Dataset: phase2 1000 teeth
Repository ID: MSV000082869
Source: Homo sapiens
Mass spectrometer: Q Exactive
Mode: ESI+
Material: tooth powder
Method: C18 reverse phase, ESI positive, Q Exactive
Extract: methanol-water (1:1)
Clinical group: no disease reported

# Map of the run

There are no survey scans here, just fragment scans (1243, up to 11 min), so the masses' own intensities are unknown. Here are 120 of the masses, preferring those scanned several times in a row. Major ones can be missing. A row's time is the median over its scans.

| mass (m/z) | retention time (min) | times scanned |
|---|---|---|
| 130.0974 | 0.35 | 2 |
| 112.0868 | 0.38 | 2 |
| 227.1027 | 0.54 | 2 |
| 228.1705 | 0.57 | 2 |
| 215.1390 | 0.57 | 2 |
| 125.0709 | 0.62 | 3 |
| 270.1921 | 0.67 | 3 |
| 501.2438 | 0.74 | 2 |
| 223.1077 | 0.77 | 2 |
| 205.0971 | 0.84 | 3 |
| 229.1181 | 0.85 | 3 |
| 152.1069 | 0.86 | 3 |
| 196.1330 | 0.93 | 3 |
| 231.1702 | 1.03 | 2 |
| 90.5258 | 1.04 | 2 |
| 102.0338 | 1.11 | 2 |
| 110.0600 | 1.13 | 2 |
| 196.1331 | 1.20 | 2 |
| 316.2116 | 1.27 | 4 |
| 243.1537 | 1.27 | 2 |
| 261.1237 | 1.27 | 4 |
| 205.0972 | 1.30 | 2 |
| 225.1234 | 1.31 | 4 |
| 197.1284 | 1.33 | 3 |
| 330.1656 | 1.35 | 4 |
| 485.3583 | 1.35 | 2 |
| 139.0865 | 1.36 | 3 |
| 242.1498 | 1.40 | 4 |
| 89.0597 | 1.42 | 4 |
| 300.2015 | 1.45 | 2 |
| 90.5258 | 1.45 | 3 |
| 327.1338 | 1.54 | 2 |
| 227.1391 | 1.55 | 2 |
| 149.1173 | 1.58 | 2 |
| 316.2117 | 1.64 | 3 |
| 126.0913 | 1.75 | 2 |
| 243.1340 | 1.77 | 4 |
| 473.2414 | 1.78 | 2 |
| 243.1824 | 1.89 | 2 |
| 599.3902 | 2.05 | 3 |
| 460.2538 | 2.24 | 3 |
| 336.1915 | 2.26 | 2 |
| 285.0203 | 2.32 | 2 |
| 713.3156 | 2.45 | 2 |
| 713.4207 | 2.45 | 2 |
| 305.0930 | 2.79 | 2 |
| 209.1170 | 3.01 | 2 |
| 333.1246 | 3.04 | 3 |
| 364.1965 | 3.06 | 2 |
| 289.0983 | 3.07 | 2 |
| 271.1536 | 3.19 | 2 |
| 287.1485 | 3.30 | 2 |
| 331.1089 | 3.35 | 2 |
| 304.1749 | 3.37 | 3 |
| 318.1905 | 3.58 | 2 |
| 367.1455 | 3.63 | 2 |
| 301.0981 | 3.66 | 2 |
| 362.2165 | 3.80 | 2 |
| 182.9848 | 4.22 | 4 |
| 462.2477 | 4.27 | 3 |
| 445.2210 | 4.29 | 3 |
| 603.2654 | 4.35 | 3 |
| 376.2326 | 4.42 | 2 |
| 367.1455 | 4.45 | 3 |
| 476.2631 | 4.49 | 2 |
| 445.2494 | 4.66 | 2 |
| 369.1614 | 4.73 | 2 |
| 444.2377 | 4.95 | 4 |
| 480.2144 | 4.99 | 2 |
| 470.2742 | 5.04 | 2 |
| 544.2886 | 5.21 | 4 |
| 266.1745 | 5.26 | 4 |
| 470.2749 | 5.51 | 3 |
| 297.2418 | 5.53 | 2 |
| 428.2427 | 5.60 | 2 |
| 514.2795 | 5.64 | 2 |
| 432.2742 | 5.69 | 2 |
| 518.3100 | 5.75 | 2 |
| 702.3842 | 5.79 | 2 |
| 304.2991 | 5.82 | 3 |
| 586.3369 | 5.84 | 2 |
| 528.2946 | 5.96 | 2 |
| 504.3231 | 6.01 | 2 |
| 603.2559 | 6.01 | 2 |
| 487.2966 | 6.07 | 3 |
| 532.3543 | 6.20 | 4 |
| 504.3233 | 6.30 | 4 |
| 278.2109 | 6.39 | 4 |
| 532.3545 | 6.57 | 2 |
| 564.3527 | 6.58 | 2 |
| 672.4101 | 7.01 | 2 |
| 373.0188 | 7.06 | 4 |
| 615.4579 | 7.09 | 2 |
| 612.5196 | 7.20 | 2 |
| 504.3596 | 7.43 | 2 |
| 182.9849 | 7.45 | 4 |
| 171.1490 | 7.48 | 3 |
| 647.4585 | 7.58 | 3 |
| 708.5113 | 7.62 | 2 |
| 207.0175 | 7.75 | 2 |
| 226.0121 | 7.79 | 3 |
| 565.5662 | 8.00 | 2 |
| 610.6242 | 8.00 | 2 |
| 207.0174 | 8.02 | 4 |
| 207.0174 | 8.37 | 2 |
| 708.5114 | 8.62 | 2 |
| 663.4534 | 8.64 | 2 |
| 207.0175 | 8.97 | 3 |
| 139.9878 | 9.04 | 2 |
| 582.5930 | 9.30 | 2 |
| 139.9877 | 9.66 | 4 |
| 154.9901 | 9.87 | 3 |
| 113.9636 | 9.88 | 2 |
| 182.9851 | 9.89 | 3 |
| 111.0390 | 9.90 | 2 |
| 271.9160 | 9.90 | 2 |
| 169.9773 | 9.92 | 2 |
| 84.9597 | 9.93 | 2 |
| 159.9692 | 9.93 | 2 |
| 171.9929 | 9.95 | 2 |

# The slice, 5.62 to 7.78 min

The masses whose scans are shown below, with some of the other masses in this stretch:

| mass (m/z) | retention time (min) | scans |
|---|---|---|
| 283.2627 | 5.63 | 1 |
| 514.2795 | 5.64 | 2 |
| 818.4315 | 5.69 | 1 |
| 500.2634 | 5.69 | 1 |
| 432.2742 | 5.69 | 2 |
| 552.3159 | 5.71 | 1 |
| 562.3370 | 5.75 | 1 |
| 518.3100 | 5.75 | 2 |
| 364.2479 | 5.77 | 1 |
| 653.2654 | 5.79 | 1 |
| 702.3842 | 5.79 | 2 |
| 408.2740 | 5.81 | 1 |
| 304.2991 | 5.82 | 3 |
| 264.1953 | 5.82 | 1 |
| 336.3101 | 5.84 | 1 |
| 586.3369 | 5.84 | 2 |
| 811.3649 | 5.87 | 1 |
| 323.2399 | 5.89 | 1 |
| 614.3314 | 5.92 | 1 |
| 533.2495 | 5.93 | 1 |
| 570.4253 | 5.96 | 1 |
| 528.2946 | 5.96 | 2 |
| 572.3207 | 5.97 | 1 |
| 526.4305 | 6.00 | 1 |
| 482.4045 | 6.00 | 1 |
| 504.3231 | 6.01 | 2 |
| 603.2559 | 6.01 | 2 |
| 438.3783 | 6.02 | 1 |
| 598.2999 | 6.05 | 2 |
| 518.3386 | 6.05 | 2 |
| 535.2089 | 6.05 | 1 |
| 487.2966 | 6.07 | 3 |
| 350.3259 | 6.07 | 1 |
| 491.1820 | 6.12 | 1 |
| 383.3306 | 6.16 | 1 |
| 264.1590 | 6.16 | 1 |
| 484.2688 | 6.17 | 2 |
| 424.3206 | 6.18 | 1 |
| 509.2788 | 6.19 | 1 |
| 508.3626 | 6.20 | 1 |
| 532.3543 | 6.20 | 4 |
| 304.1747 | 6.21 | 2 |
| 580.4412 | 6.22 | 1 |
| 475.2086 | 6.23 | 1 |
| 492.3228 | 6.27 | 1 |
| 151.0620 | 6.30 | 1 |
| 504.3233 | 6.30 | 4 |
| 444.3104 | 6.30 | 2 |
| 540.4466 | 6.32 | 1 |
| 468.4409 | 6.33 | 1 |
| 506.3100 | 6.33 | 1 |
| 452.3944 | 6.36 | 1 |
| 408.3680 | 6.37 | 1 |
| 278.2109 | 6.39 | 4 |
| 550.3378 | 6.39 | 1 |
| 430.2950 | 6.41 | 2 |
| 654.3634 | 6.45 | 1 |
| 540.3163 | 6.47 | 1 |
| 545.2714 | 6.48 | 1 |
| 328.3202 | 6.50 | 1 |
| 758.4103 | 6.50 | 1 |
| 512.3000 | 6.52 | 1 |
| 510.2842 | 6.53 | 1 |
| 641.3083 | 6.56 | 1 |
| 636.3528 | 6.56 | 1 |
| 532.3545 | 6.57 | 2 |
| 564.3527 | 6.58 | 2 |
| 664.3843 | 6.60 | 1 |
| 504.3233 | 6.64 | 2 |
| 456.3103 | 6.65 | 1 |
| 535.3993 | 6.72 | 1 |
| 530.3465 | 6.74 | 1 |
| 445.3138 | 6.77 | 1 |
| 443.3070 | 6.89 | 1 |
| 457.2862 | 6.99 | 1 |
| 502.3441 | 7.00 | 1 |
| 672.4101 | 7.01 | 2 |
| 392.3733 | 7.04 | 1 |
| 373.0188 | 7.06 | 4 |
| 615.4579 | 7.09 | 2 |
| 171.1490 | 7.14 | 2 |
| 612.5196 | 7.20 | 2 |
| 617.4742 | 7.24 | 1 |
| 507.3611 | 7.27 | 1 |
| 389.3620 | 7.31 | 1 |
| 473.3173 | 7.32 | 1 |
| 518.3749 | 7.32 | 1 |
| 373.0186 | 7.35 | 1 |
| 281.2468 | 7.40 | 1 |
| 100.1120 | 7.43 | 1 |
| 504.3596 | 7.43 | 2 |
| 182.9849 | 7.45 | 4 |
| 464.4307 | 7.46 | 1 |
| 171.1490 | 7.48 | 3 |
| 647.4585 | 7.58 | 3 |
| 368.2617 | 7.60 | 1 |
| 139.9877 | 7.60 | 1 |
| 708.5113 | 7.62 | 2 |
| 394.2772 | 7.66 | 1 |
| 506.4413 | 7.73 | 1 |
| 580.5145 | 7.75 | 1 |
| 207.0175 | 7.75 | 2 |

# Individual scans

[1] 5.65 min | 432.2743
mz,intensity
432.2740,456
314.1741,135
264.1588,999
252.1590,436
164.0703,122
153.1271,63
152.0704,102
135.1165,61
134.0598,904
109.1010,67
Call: Ion formula C25H38NO5+; adduct and structure open.
Peak formulas, by exact mass:
- 109.1010 C8H13+
- 134.0598 C8H8NO+
- 135.1165 C10H15+
- 152.0704 C8H10NO2+
- 153.1271 C10H17O+
- 164.0703 C9H10NO2+
- 252.1590 C14H22NO3+
- 264.1588 C15H22NO3+
- 314.1741 C19H24NO3+
- 432.2740 precursor

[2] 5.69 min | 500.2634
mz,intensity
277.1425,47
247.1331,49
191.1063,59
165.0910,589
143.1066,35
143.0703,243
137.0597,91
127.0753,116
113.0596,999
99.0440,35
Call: Ion C28H38NO7+, likely [M+NH4]+ of C28H34O7; structure open. Class: Benzene and substituted derivatives.
Candidates for C28H34O7 [M+NH4]+, with the chance of each:
- C=C(C)C(=O)OCCOc1ccc(C(C)(C)c2ccc(OCC(O)COC(=O)C(=C)C)cc2)cc1 0.14
- C=C(C)C(=O)OCCOc1ccc(C(C)(C)c2ccc(OCCOC(=O)C(=C)COC)cc2)cc1 (in silico) 0.06
- other 0.80
Peak formulas, by exact mass:
- 113.0596 C6H9O2+
- 127.0753 C7H11O2+
- 137.0597 C8H9O2+
- 143.0703 C7H11O3+
- 165.0910 C10H13O2+
- 191.1063 C12H15O2+
- 247.1331 C15H19O3+
- 277.1425 C16H21O4+

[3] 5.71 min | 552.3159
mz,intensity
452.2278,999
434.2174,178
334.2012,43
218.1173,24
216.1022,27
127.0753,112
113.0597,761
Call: Ion formula C29H46NO9+; adduct and structure open.
Peak formulas, by exact mass:
- 113.0597 C6H9O2+
- 127.0753 C7H11O2+
- 334.2012 C19H28NO4+
- 434.2174 C23H32NO7+
- 452.2278 C23H34NO8+

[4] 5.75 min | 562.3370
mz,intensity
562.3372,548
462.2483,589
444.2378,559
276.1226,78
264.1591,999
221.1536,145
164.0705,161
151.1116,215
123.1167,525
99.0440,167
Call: Ion formula C31H48NO8+; adduct and structure open.
Peak formulas, by exact mass:
- 99.0440 C5H7O2+
- 123.1167 C9H15+
- 151.1116 C10H15O+
- 164.0705 C9H10NO2+
- 221.1536 C14H21O2+
- 264.1591 C15H22NO3+
- 276.1226 C15H18NO4+
- 444.2378 C25H34NO6+
- 462.2483 C25H36NO7+
- 562.3372 precursor

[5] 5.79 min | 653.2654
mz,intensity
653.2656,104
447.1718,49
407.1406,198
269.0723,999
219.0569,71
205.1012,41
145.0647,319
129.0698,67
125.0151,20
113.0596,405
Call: Ranked ion formulas (unconfirmed): C39H42O7P+ 0.10. Low-mass fragments fit 129.0698 C10H9+.

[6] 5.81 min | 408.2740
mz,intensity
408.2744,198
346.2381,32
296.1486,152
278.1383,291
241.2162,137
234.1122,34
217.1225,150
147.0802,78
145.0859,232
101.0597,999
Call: Ion formula C23H38NO5+; adduct and structure open.
Peak formulas, by exact mass:
- 101.0597 C5H9O2+
- 145.0859 C7H13O3+
- 147.0802 C10H11O+
- 217.1225 C14H17O2+
- 241.2162 C15H29O2+
- 278.1383 C15H20NO4+
- 296.1486 C15H22NO5+
- 408.2744 precursor

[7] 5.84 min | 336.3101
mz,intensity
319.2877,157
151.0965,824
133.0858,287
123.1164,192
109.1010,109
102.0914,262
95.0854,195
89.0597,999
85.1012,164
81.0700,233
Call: Ion formula C18H42NO4+; adduct and structure open.
Peak formulas, by exact mass:
- 81.0700 C6H9+
- 85.1012 C6H13+
- 95.0854 C7H11+
- 109.1010 C8H13+
- 123.1164 C9H15+
- 151.0965 C6H15O4+

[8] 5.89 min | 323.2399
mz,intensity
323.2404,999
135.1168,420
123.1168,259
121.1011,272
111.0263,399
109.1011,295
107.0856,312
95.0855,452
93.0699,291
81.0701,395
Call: Level 4: C20H34OS | [M+H]+.
Peak formulas, by exact mass:
- 81.0701 C6H9+
- 93.0699 C7H9+
- 95.0855 C7H11+
- 107.0856 C8H11+
- 109.1011 C8H13+
- 111.0263 C6H7S+
- 121.1011 C9H13+
- 123.1168 C9H15+
- 135.1168 C10H15+
- 323.2404 precursor

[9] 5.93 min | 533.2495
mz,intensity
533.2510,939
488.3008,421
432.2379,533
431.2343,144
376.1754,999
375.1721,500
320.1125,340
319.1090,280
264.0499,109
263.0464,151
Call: Best ion formula, uncertain: C30H38NaO7+. This ion alone may not settle the call. Much of the strong signal is not assigned to this ion.

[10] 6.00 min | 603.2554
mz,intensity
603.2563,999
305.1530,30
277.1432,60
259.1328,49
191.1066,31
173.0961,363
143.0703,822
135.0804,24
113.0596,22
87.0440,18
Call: [M+Na]+ of C33H40O9, probably C=C(C)C(=O)OCC(O)COc1ccc(C(C)(C)c2ccc(OCC(COC(=O)C(=C)C)OC(=O)C(=C)C)cc2)cc1.
Candidates for C33H40O9 [M+Na]+, with the chance of each:
- C=C(C)C(=O)OCC(O)COc1ccc(C(C)(C)c2ccc(OCC(COC(=O)C(=C)C)OC(=O)C(=C)C)cc2)cc1 0.72
- other 0.28
Peak formulas, by exact mass:
- 143.0703 C7H11O3+ (*CC(O)COC(=O)C(=C)C)
- 173.0961 C12H13O+
- 259.1328 C16H19O3+
- 277.1432 C16H21O4+ (*C(C)(C)c1ccc(OCC(O)COC(=O)C(=C)C)cc1)
- 603.2563 precursor

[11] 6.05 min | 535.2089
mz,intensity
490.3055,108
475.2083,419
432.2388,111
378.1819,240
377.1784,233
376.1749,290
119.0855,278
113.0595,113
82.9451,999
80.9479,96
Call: Best ion formula, uncertain: C29H36KO7+. This ion alone may not settle the call.

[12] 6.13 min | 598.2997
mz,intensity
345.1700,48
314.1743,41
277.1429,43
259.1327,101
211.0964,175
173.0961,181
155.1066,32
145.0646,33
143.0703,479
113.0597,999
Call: Appears at about the same time as scan 10, and the two masses fit one molecule, C33H40O9, as [M+Na]+ there and [M+NH4]+ here. So this ion is probably C33H44NO9+.
Candidates for C33H40O9 [M+NH4]+, with the chance of each:
- C=C(C)C(=O)OCC(O)COc1ccc(C(C)(C)c2ccc(OCC(COC(=O)C(=C)C)OC(=O)C(=C)C)cc2)cc1 0.47
- C=C(C)OC(=O)CC(O)COc1ccc(C(C)(C)c2ccc(OCC(COC(=O)C(=C)C)OC(=O)C(=C)C)cc2)cc1 0.06
- other 0.47
Peak formulas, by exact mass:
- 113.0597 C6H9O2+
- 143.0703 C7H11O3+
- 173.0961 C12H13O+
- 211.0964 C11H15O4+
- 259.1327 C16H19O3+
- 277.1429 C16H21O4+
- 314.1743 C19H24NO3+
- 345.1700 C20H25O5+

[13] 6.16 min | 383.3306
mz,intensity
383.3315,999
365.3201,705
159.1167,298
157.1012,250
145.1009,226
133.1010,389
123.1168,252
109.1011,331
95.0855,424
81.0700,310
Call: Ion formula C27H43O+; adduct and structure open. Class: Steroids and steroid derivatives.
Peak formulas, by exact mass:
- 81.0700 C6H9+
- 95.0855 C7H11+
- 109.1011 C8H13+
- 123.1168 C9H15+
- 133.1010 C10H13+
- 145.1009 C11H13+
- 157.1012 C12H13+
- 159.1167 C12H15+
- 365.3201 C27H41+ loss of H2O
- 383.3315 precursor

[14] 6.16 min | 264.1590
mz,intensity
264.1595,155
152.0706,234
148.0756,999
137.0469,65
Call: Ion C15H22NO3+, likely [M+H]+ of C15H21NO3; structure open.
Peak formulas, by exact mass:
- 148.0756 C9H10NO+
- 152.0706 C8H10NO2+
- 264.1595 precursor

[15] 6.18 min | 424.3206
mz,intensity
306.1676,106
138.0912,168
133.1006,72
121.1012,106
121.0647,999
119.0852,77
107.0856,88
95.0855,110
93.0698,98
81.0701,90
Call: Ion formula C28H42NO2+; adduct and structure open. Class: Phenols.
Peak formulas, by exact mass:
- 81.0701 C6H9+
- 93.0698 C7H9+
- 95.0855 C7H11+
- 107.0856 C8H11+
- 119.0852 C9H11+
- 121.0647 C8H9O+
- 121.1012 C9H13+
- 133.1006 C10H13+
- 138.0912 C8H12NO+

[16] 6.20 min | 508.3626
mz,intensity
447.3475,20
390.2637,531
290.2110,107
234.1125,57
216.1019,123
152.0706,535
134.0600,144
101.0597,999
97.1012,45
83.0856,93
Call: Ion formula C29H50NO6+; adduct and structure open.
Peak formulas, by exact mass:
- 83.0856 C6H11+
- 97.1012 C7H13+
- 101.0597 C5H9O2+
- 134.0600 C8H8NO+
- 152.0706 C8H10NO2+
- 216.1019 C13H14NO2+
- 234.1125 C13H16NO3+
- 290.2110 C18H28NO2+
- 390.2637 C23H36NO4+

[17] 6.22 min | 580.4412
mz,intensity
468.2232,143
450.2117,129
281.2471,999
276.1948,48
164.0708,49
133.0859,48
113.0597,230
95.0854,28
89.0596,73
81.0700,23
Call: Ion C30H62NO9+, likely [M+NH4]+ of C30H58O9; structure open.
Candidates for C30H58O9 [M+NH4]+, with the chance of each:
- CCCCCCC=CCCCCCCCC(=O)OCCOCCOCCOCCOCCOCCOCCO (in silico) 0.20
- other 0.80
Peak formulas, by exact mass:
- 89.0596 C4H9O2+
- 113.0597 C6H9O2+
- 133.0859 C6H13O3+
- 164.0708 C9H10NO2+
- 276.1948 C17H26NO2+
- 281.2471 C18H33O2+

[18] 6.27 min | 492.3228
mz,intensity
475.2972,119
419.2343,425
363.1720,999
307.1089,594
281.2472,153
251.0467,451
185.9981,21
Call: [M+NH4]+ of C28H43O4P; best candidate, uncertain: bis(2,4-ditert-butylphenyl) hydrogen phosphate, CC(C)(C)c1ccc(OP(=O)(O)Oc2ccc(C(C)(C)C)cc2C(C)(C)C)c(C(C)(C)C)c1. Class: Organic phosphoric acids and derivatives.
Candidates for C28H43O4P [M+NH4]+, with the chance of each:
- bis(2,4-ditert-butylphenyl) hydrogen phosphate, CC(C)(C)c1ccc(OP(=O)(O)Oc2ccc(C(C)(C)C)cc2C(C)(C)C)c(C(C)(C)C)c1 0.63
- bis(2,6-ditert-butylphenyl) hydrogen phosphate, CC(C)(C)c1cccc(C(C)(C)C)c1OP(=O)(O)Oc1c(C(C)(C)C)cccc1C(C)(C)C 0.04
- bis(3,5-ditert-butylphenyl) hydrogen phosphate, CC(C)(C)c1cc(OP(=O)(O)Oc2cc(C(C)(C)C)cc(C(C)(C)C)c2)cc(C(C)(C)C)c1 0.03
- other 0.30
Peak formulas, by exact mass:
- 251.0467 C12H12O4P+
- 307.1089 C16H20O4P+
- 363.1720 C20H28O4P+
- 419.2343 C24H36O4P+ loss of C4H11N
- 475.2972 C28H44O4P+ loss of NH3

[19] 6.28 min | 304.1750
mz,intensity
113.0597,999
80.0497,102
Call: Ion formula C14H26NO6+; adduct and structure open. This scan alone may not settle the call.
Peak formulas, by exact mass:
- 80.0497 C5H6N+
- 113.0597 C6H9O2+

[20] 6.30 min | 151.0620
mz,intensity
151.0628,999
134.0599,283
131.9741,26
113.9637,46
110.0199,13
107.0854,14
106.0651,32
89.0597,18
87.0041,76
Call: Low-mass fragments fit 106.0651 C7H8N+, 89.0597 C4H9O2+.

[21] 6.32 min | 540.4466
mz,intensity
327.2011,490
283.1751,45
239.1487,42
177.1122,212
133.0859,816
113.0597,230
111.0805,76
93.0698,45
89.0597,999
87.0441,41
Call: Tentatively CCCCCCCCCCCCCCOCCOCCOCCOCCOCCOCCOCCO or a related isomer (C28H58O8, [M+NH4]+).
Peak formulas, by exact mass:
- 87.0441 C4H7O2+
- 93.0698 C7H9+
- 111.0805 C7H11O+
- 113.0597 C6H9O2+
- 239.1487 C10H23O6+
- 283.1751 C12H27O7+
- 327.2011 C14H31O8+

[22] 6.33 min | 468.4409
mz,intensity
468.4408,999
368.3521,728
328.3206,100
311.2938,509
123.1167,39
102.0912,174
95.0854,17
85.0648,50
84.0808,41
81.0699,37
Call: Likely CCCCCCCCCCCCCCCCCC(=O)OCCN1C(C)(C)CC(O)CC1(C)C or a close isomer (C29H57NO3, [M+H]+). Class: Fatty Acyls.
Peak formulas, by exact mass:
- 81.0699 C6H9+
- 84.0808 C5H10N+
- 85.0648 C5H9O+
- 102.0912 C5H12NO+
- 123.1167 C9H15+
- 311.2938 C20H39O2+
- 328.3206 C20H42NO2+
- 368.3521 C23H46NO2+
- 468.4408 precursor

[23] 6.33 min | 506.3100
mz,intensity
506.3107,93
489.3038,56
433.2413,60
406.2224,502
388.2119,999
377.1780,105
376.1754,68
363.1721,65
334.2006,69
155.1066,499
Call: Best ion formula, uncertain: C28H44NO7+.
Peak formulas, by exact mass:
- 155.1066 C9H15O2+
- 334.2006 C19H28NO4+
- 376.1754 C20H26NO6+
- 388.2119 C22H30NO5+
- 406.2224 C22H32NO6+
- 506.3107 precursor

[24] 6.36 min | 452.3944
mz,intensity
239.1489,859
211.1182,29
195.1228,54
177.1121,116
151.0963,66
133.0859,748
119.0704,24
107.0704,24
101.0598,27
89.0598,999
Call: Likely CCCCCCCCCCCCCCOCCOCCOCCOCCOCCO or a close isomer (C24H50O6, [M+NH4]+).
Peak formulas, by exact mass:
- 151.0963 C6H15O4+
- 195.1228 C8H19O5+
- 239.1489 C10H23O6+

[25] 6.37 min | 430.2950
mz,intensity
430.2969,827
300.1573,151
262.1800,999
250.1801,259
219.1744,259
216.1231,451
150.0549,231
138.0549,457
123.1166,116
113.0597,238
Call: Ion formula C26H40NO4+; adduct and structure open.
Peak formulas, by exact mass:
- 113.0597 C6H9O2+
- 123.1166 C9H15+
- 138.0549 C7H8NO2+
- 150.0549 C8H8NO2+
- 216.1231 C10H18NO4+
- 219.1744 C15H23O+
- 250.1801 C15H24NO2+
- 262.1800 C16H24NO2+
- 430.2969 precursor

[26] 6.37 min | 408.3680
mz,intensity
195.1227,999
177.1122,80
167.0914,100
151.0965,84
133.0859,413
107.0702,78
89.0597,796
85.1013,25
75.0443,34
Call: Tentatively 2-[2-[2-(2-tetradecoxyethoxy)ethoxy]ethoxy]ethanol, CCCCCCCCCCCCCCOCCOCCOCCOCCO or a related isomer (C22H46O5, [M+NH4]+). Class: Organooxygen compounds.
Peak formulas, by exact mass:
- 107.0702 C4H11O3+
- 151.0965 C6H15O4+
- 167.0914 C6H15O5+
- 195.1227 C8H19O5+

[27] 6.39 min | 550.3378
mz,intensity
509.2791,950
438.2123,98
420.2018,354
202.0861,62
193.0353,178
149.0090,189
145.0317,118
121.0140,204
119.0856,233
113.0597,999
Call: Low-mass fragments fit 119.0856 C9H11+.

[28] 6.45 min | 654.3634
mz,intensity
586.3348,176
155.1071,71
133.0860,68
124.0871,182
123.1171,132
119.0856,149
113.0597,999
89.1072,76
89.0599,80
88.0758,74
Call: Best ion formula, uncertain: C37H52NO9+.
Candidates, with the chance of each:
- CC1OC(OC2CCC3(C=NCCc4ccc(O)cc4)C4CCC5(C)C(C6=CC(=O)OC6)CCC5(O)C4CCC3(O)C2)CC(O)C1O as [M+H]+ 0.24
- CC1OC(OC2CCC3(C=O)C4CCC5(C)C(C6=CC(=O)OC6)CCC5(O)C4CCC3(O)C2)CC2OC(C)(c3ccccc3)OC12 as [M+NH4]+ 0.10
- other 0.66
Peak formulas, by exact mass:
- 88.0758 C4H10NO+
- 113.0597 C6H9O2+
- 119.0856 C9H11+
- 123.1171 C9H15+
- 155.1071 C9H15O2+
- 586.3348 C33H48NO8+ loss of C4H4O

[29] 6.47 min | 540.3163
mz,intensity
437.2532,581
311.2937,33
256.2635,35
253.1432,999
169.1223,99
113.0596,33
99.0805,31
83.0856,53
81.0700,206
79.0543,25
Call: Ion C28H46NO9+, likely [M+NH4]+ of C28H42O9; structure open. Class: Carboxylic acids and derivatives.
Candidates for C28H42O9 [M+NH4]+, with the chance of each:
- C=C(C)C(=O)OCC(CC)(COCC(CC)(COC(=O)C(=C)C)COC(=O)C(=C)C)COC(=O)C(=C)C 0.43
- other 0.57
Peak formulas, by exact mass:
- 81.0700 C6H9+
- 83.0856 C6H11+
- 169.1223 C10H17O2+
- 253.1432 C14H21O4+
- 437.2532 C24H37O7+

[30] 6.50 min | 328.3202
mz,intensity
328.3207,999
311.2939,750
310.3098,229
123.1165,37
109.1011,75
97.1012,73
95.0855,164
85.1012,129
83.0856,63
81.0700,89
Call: Likely NAE 18:0, CCCCCCCCCCCCCCCCCC(=O)NCCO or a close isomer (C20H41NO2, [M+H]+). Class: Organonitrogen compounds.
Peak formulas, by exact mass:
- 81.0700 C6H9+
- 83.0856 C6H11+
- 85.1012 C6H13+
- 95.0855 C7H11+
- 97.1012 C7H13+
- 109.1011 C8H13+
- 123.1165 C9H15+
- 310.3098 C20H40NO+ loss of H2O
- 311.2939 C20H39O2+ loss of NH3
- 328.3207 precursor

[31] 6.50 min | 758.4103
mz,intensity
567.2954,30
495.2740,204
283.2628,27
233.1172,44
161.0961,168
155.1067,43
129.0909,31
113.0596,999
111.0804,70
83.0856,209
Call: Ranked ion formulas (unconfirmed): C41H60NO12+ 0.51. Under C41H60NO12+: fragments: 495.2740 C30H39O6+, 233.1172 C14H17O3+, 161.0961 C11H13O+, 155.1067 C9H15O2+, 113.0596 C6H9O2+, 111.0804 C7H11O+, 83.0856 C6H11+.

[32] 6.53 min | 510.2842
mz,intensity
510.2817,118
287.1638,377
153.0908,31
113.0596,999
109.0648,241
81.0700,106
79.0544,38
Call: Best ion formula, uncertain: C30H40NO6+.
Peak formulas, by exact mass:
- 81.0700 C6H9+
- 109.0648 C7H9O+
- 113.0596 C6H9O2+
- 287.1638 C18H23O3+
- 510.2817 precursor

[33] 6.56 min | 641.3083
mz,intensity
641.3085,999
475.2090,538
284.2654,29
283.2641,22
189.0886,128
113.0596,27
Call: Ranked ion formulas (unconfirmed): C37H46NaO8+ 0.26.

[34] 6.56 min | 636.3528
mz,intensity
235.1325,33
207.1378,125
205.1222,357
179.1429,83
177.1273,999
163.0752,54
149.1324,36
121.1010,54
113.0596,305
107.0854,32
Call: Best ion formula, uncertain: C37H50NO8+. This ion alone may not settle the call.
Peak formulas, by exact mass:
- 113.0596 C6H9O2+
- 121.1010 C9H13+
- 163.0752 C10H11O2+
- 177.1273 C12H17O+
- 179.1429 C12H19O+
- 205.1222 C13H17O2+
- 207.1378 C13H19O2+

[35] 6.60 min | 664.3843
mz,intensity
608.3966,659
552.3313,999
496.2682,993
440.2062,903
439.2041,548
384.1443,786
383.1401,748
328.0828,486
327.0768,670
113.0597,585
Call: Low-mass fragments fit 113.0597 C6H9O2+.

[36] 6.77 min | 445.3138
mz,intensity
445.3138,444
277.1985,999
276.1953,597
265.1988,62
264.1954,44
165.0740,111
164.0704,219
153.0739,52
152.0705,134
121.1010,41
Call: Ion formula C27H42NO4+; adduct and structure open. The selected precursor is its M+1 isotope peak.

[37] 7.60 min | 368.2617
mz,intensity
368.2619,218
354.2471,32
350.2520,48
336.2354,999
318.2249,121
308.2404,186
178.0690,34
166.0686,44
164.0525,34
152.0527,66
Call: Ion C21H38NO2S+, likely [M+H]+ of C21H37NO2S; structure open. Class: Azoles.
Candidates for C21H37NO2S [M+H]+, with the chance of each:
- CCCCCCCCCCCCCCCc1sc(C)nc1C(=O)OC (in silico) 0.15
- CCCCCCCCCCCCCCCCc1scnc1C(=O)OC (in silico) 0.06
- methyl 2-amino-5-pentadecylthiophene-3-carboxylate, CCCCCCCCCCCCCCCc1cc(C(=O)OC)c(N)s1 0.04
- other 0.75
Peak formulas, by exact mass:
- 152.0527 C8H10NS+
- 166.0686 C9H12NS+
- 308.2404 C19H34NS+ loss of C2H4O2
- 318.2249 C20H32NS+
- 336.2354 C20H34NOS+ loss of CH4O
- 350.2520 C21H36NOS+ loss of H2O
- 368.2619 precursor

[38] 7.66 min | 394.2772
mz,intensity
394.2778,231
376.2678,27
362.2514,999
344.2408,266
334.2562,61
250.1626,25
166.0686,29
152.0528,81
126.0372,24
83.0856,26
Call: Formula C23H39NO2S ([M+H]+), rings plus double bonds: 5. No structure assigned.
Peak formulas, by exact mass:
- 152.0528 C8H10NS+
- 334.2562 C21H36NS+ loss of C2H4O2
- 344.2408 C22H34NS+
- 362.2514 C22H36NOS+ loss of CH4O
- 394.2778 precursor

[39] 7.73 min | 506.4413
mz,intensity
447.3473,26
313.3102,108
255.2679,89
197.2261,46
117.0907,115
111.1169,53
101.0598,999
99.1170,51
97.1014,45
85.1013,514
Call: Ion formula C28H60NO6+; adduct and structure open.
Peak formulas, by exact mass:
- 85.1013 C6H13+
- 97.1014 C7H13+
- 99.1170 C7H15+
- 101.0598 C5H9O2+
- 111.1169 C8H15+
- 117.0907 C6H13O2+
- 197.2261 C14H29+
- 255.2679 C17H35O+
- 313.3102 C20H41O2+

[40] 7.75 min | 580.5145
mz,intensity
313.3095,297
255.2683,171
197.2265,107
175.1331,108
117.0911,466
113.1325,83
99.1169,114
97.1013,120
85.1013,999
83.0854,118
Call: Ion C32H70NO7+, likely [M+NH4]+ of C32H66O7; structure open. Class: Organooxygen compounds.
Candidates for C32H66O7 [M+NH4]+, with the chance of each:
- CCCCCCCCCCCCCCOCC(C)OCC(C)OCC(C)OCC(C)OCC(C)OCC(C)O (in silico) 0.19
- other 0.81
Peak formulas, by exact mass:
- 83.0854 C6H11+
- 85.1013 C6H13+
- 97.1013 C7H13+
- 99.1169 C7H15+
- 113.1325 C8H17+
- 117.0911 C6H13O2+
- 175.1331 C9H19O3+
- 197.2265 C14H29+
- 255.2683 C17H35O+
- 313.3095 C20H41O2+

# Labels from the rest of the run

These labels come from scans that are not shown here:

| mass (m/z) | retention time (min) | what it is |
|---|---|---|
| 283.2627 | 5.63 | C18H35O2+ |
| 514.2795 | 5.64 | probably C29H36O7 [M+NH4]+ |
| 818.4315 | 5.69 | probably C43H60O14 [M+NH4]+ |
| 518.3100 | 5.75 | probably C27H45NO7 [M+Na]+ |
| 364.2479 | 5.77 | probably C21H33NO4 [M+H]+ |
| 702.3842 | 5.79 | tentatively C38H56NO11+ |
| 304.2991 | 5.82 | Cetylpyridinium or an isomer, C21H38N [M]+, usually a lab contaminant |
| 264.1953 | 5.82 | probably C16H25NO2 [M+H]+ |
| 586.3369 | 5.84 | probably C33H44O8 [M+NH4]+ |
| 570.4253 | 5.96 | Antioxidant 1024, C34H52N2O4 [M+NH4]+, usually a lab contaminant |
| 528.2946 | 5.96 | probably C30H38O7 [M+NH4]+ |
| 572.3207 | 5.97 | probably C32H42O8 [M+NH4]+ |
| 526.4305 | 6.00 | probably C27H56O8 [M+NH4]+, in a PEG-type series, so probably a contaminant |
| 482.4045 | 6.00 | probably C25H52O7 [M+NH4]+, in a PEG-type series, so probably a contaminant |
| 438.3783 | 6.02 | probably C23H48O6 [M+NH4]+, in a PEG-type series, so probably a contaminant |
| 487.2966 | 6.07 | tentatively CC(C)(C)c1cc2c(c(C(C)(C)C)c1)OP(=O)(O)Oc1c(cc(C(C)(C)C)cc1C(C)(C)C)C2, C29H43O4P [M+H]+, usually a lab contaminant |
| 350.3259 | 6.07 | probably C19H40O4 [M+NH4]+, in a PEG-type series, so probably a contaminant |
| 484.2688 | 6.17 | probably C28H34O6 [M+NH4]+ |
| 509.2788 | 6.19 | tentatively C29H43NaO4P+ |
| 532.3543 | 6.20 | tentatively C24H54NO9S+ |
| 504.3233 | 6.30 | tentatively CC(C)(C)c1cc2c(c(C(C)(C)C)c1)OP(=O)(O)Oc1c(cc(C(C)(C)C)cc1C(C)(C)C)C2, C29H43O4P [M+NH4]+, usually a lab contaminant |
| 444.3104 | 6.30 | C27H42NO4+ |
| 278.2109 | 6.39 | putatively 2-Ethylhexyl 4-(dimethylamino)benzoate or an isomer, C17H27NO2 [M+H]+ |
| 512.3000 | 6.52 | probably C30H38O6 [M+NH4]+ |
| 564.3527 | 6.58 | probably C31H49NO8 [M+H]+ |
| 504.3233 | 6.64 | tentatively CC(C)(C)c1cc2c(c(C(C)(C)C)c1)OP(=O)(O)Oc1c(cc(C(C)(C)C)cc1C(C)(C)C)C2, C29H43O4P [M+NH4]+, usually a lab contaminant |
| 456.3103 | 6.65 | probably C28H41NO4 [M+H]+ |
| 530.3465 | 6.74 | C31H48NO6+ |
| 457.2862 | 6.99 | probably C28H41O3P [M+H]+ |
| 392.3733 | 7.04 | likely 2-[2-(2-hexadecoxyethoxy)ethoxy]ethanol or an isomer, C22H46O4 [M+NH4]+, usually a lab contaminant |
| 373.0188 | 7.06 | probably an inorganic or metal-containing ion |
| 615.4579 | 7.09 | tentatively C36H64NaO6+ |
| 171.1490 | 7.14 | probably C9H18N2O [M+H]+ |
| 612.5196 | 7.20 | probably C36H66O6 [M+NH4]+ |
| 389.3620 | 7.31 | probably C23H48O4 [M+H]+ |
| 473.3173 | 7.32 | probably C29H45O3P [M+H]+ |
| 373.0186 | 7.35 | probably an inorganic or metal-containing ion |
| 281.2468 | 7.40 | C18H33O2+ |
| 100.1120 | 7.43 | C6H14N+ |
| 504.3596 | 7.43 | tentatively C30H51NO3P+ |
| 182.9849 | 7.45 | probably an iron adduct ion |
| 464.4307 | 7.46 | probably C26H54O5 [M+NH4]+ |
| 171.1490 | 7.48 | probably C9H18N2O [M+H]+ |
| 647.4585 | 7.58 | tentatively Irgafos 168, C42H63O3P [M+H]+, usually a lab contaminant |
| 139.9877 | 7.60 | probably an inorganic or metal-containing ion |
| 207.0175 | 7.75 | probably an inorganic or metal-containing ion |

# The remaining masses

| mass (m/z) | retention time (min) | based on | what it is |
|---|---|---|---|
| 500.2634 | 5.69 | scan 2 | probably C28H34O7 [M+NH4]+ |
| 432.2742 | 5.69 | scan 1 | C25H38NO5+ |
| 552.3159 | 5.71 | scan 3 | C29H46NO9+ |
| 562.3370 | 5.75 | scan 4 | C31H48NO8+ |
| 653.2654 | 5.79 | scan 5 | no label |
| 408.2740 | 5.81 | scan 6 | C23H38NO5+ |
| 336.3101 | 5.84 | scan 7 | C18H42NO4+ |
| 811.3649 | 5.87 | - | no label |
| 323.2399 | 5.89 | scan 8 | probably C20H34OS [M+H]+ |
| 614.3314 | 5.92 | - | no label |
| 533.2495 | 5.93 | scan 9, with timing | probably [M+Na]+ of the molecule that gives 528.2946 (C30H38O7) |
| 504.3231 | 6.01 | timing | probably [M+NH4]+ of the molecule that gives 487.2966 (C29H43O4P), usually a lab contaminant |
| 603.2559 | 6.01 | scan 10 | likely C=C(C)C(=O)OCC(O)COc1ccc(C(C)(C)c2ccc(OCC(COC(=O)C(=C)C)OC(=O)C(=C)C)cc2)cc1, C33H40O9 [M+Na]+ |
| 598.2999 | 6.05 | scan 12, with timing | probably [M+NH4]+ of the molecule that gives 603.2559 (C33H40O9) |
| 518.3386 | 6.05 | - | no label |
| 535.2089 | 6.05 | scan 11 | tentatively C29H36KO7+ |
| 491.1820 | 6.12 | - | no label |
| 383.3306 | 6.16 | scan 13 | C27H43O+ |
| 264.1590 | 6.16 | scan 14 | probably C15H21NO3 [M+H]+ |
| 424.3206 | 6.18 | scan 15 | C28H42NO2+ |
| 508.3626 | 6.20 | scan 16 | C29H50NO6+ |
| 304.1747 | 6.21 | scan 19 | probably C14H26NO6+ |
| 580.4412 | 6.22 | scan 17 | probably C30H58O9 [M+NH4]+ |
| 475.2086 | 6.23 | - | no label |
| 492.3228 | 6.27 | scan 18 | tentatively bis(2,4-ditert-butylphenyl) hydrogen phosphate, C28H43O4P [M+NH4]+, usually a lab contaminant |
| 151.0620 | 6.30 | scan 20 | no label |
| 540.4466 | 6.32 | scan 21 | tentatively CCCCCCCCCCCCCCOCCOCCOCCOCCOCCOCCOCCO or an isomer, C28H58O8 [M+NH4]+, usually a lab contaminant |
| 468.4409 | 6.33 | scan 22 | likely CCCCCCCCCCCCCCCCCC(=O)OCCN1C(C)(C)CC(O)CC1(C)C or an isomer, C29H57NO3 [M+H]+, usually a lab contaminant |
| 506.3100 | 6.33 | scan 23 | tentatively C28H44NO7+ |
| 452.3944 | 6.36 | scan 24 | likely CCCCCCCCCCCCCCOCCOCCOCCOCCOCCO or an isomer, C24H50O6 [M+NH4]+, usually a lab contaminant |
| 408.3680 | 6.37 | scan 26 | tentatively 2-[2-[2-(2-tetradecoxyethoxy)ethoxy]ethoxy]ethanol or an isomer, C22H46O5 [M+NH4]+, usually a lab contaminant |
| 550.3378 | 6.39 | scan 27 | no label |
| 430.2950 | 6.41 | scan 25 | C26H40NO4+ |
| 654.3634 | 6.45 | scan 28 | tentatively C37H52NO9+ |
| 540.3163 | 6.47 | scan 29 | probably C28H42O9 [M+NH4]+ |
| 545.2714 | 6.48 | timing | probably [M+Na]+ of the molecule that gives 540.3163 (C28H42O9) |
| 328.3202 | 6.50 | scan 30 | likely NAE 18:0 or an isomer, C20H41NO2 [M+H]+ |
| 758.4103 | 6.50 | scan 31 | no label |
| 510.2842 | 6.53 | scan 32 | tentatively C30H40NO6+ |
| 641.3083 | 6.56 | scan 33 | no label |
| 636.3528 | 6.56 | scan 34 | tentatively C37H50NO8+ |
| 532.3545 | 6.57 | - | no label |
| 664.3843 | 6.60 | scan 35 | no label |
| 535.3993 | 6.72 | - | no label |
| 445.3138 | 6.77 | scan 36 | perhaps an isotope peak of C27H42NO4+ |
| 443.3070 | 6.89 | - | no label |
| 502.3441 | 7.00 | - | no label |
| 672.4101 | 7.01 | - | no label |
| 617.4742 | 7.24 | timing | probably [M+Na]+ of the molecule that gives 612.5196 (C36H66O6) |
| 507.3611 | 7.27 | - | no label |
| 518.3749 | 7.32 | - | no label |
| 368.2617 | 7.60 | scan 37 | probably C21H37NO2S [M+H]+ |
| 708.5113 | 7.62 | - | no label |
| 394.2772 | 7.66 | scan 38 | probably C23H39NO2S [M+H]+ |
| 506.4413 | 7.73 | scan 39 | C28H60NO6+ |
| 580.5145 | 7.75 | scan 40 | probably C32H66O7 [M+NH4]+ |

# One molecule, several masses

- At 5.96 min, 2 masses probably come from one molecule, C30H38O7: 528.2946 [M+NH4]+ and 533.2495 [M+Na]+.
- At 6.01 min, 2 masses probably come from one molecule, likely C=C(C)C(=O)OCC(O)COc1ccc(C(C)(C)c2ccc(OCC(COC(=O)C(=C)C)OC(=O)C(=C)C)cc2)cc1 (C33H40O9): 603.2559 [M+Na]+ and 598.2999 [M+NH4]+.
- At 6.07 min, 2 masses probably come from one molecule, tentatively CC(C)(C)c1cc2c(c(C(C)(C)C)c1)OP(=O)(O)Oc1c(cc(C(C)(C)C)cc1C(C)(C)C)C2 (C29H43O4P), usually a lab contaminant: 487.2966 [M+H]+ and 504.3231 [M+NH4]+.
- At 6.47 min, 2 masses probably come from one molecule, C28H42O9: 540.3163 [M+NH4]+ and 545.2714 [M+Na]+.
- At 7.20 min, 2 masses probably come from one molecule, C36H66O6: 612.5196 [M+NH4]+ and 617.4742 [M+Na]+.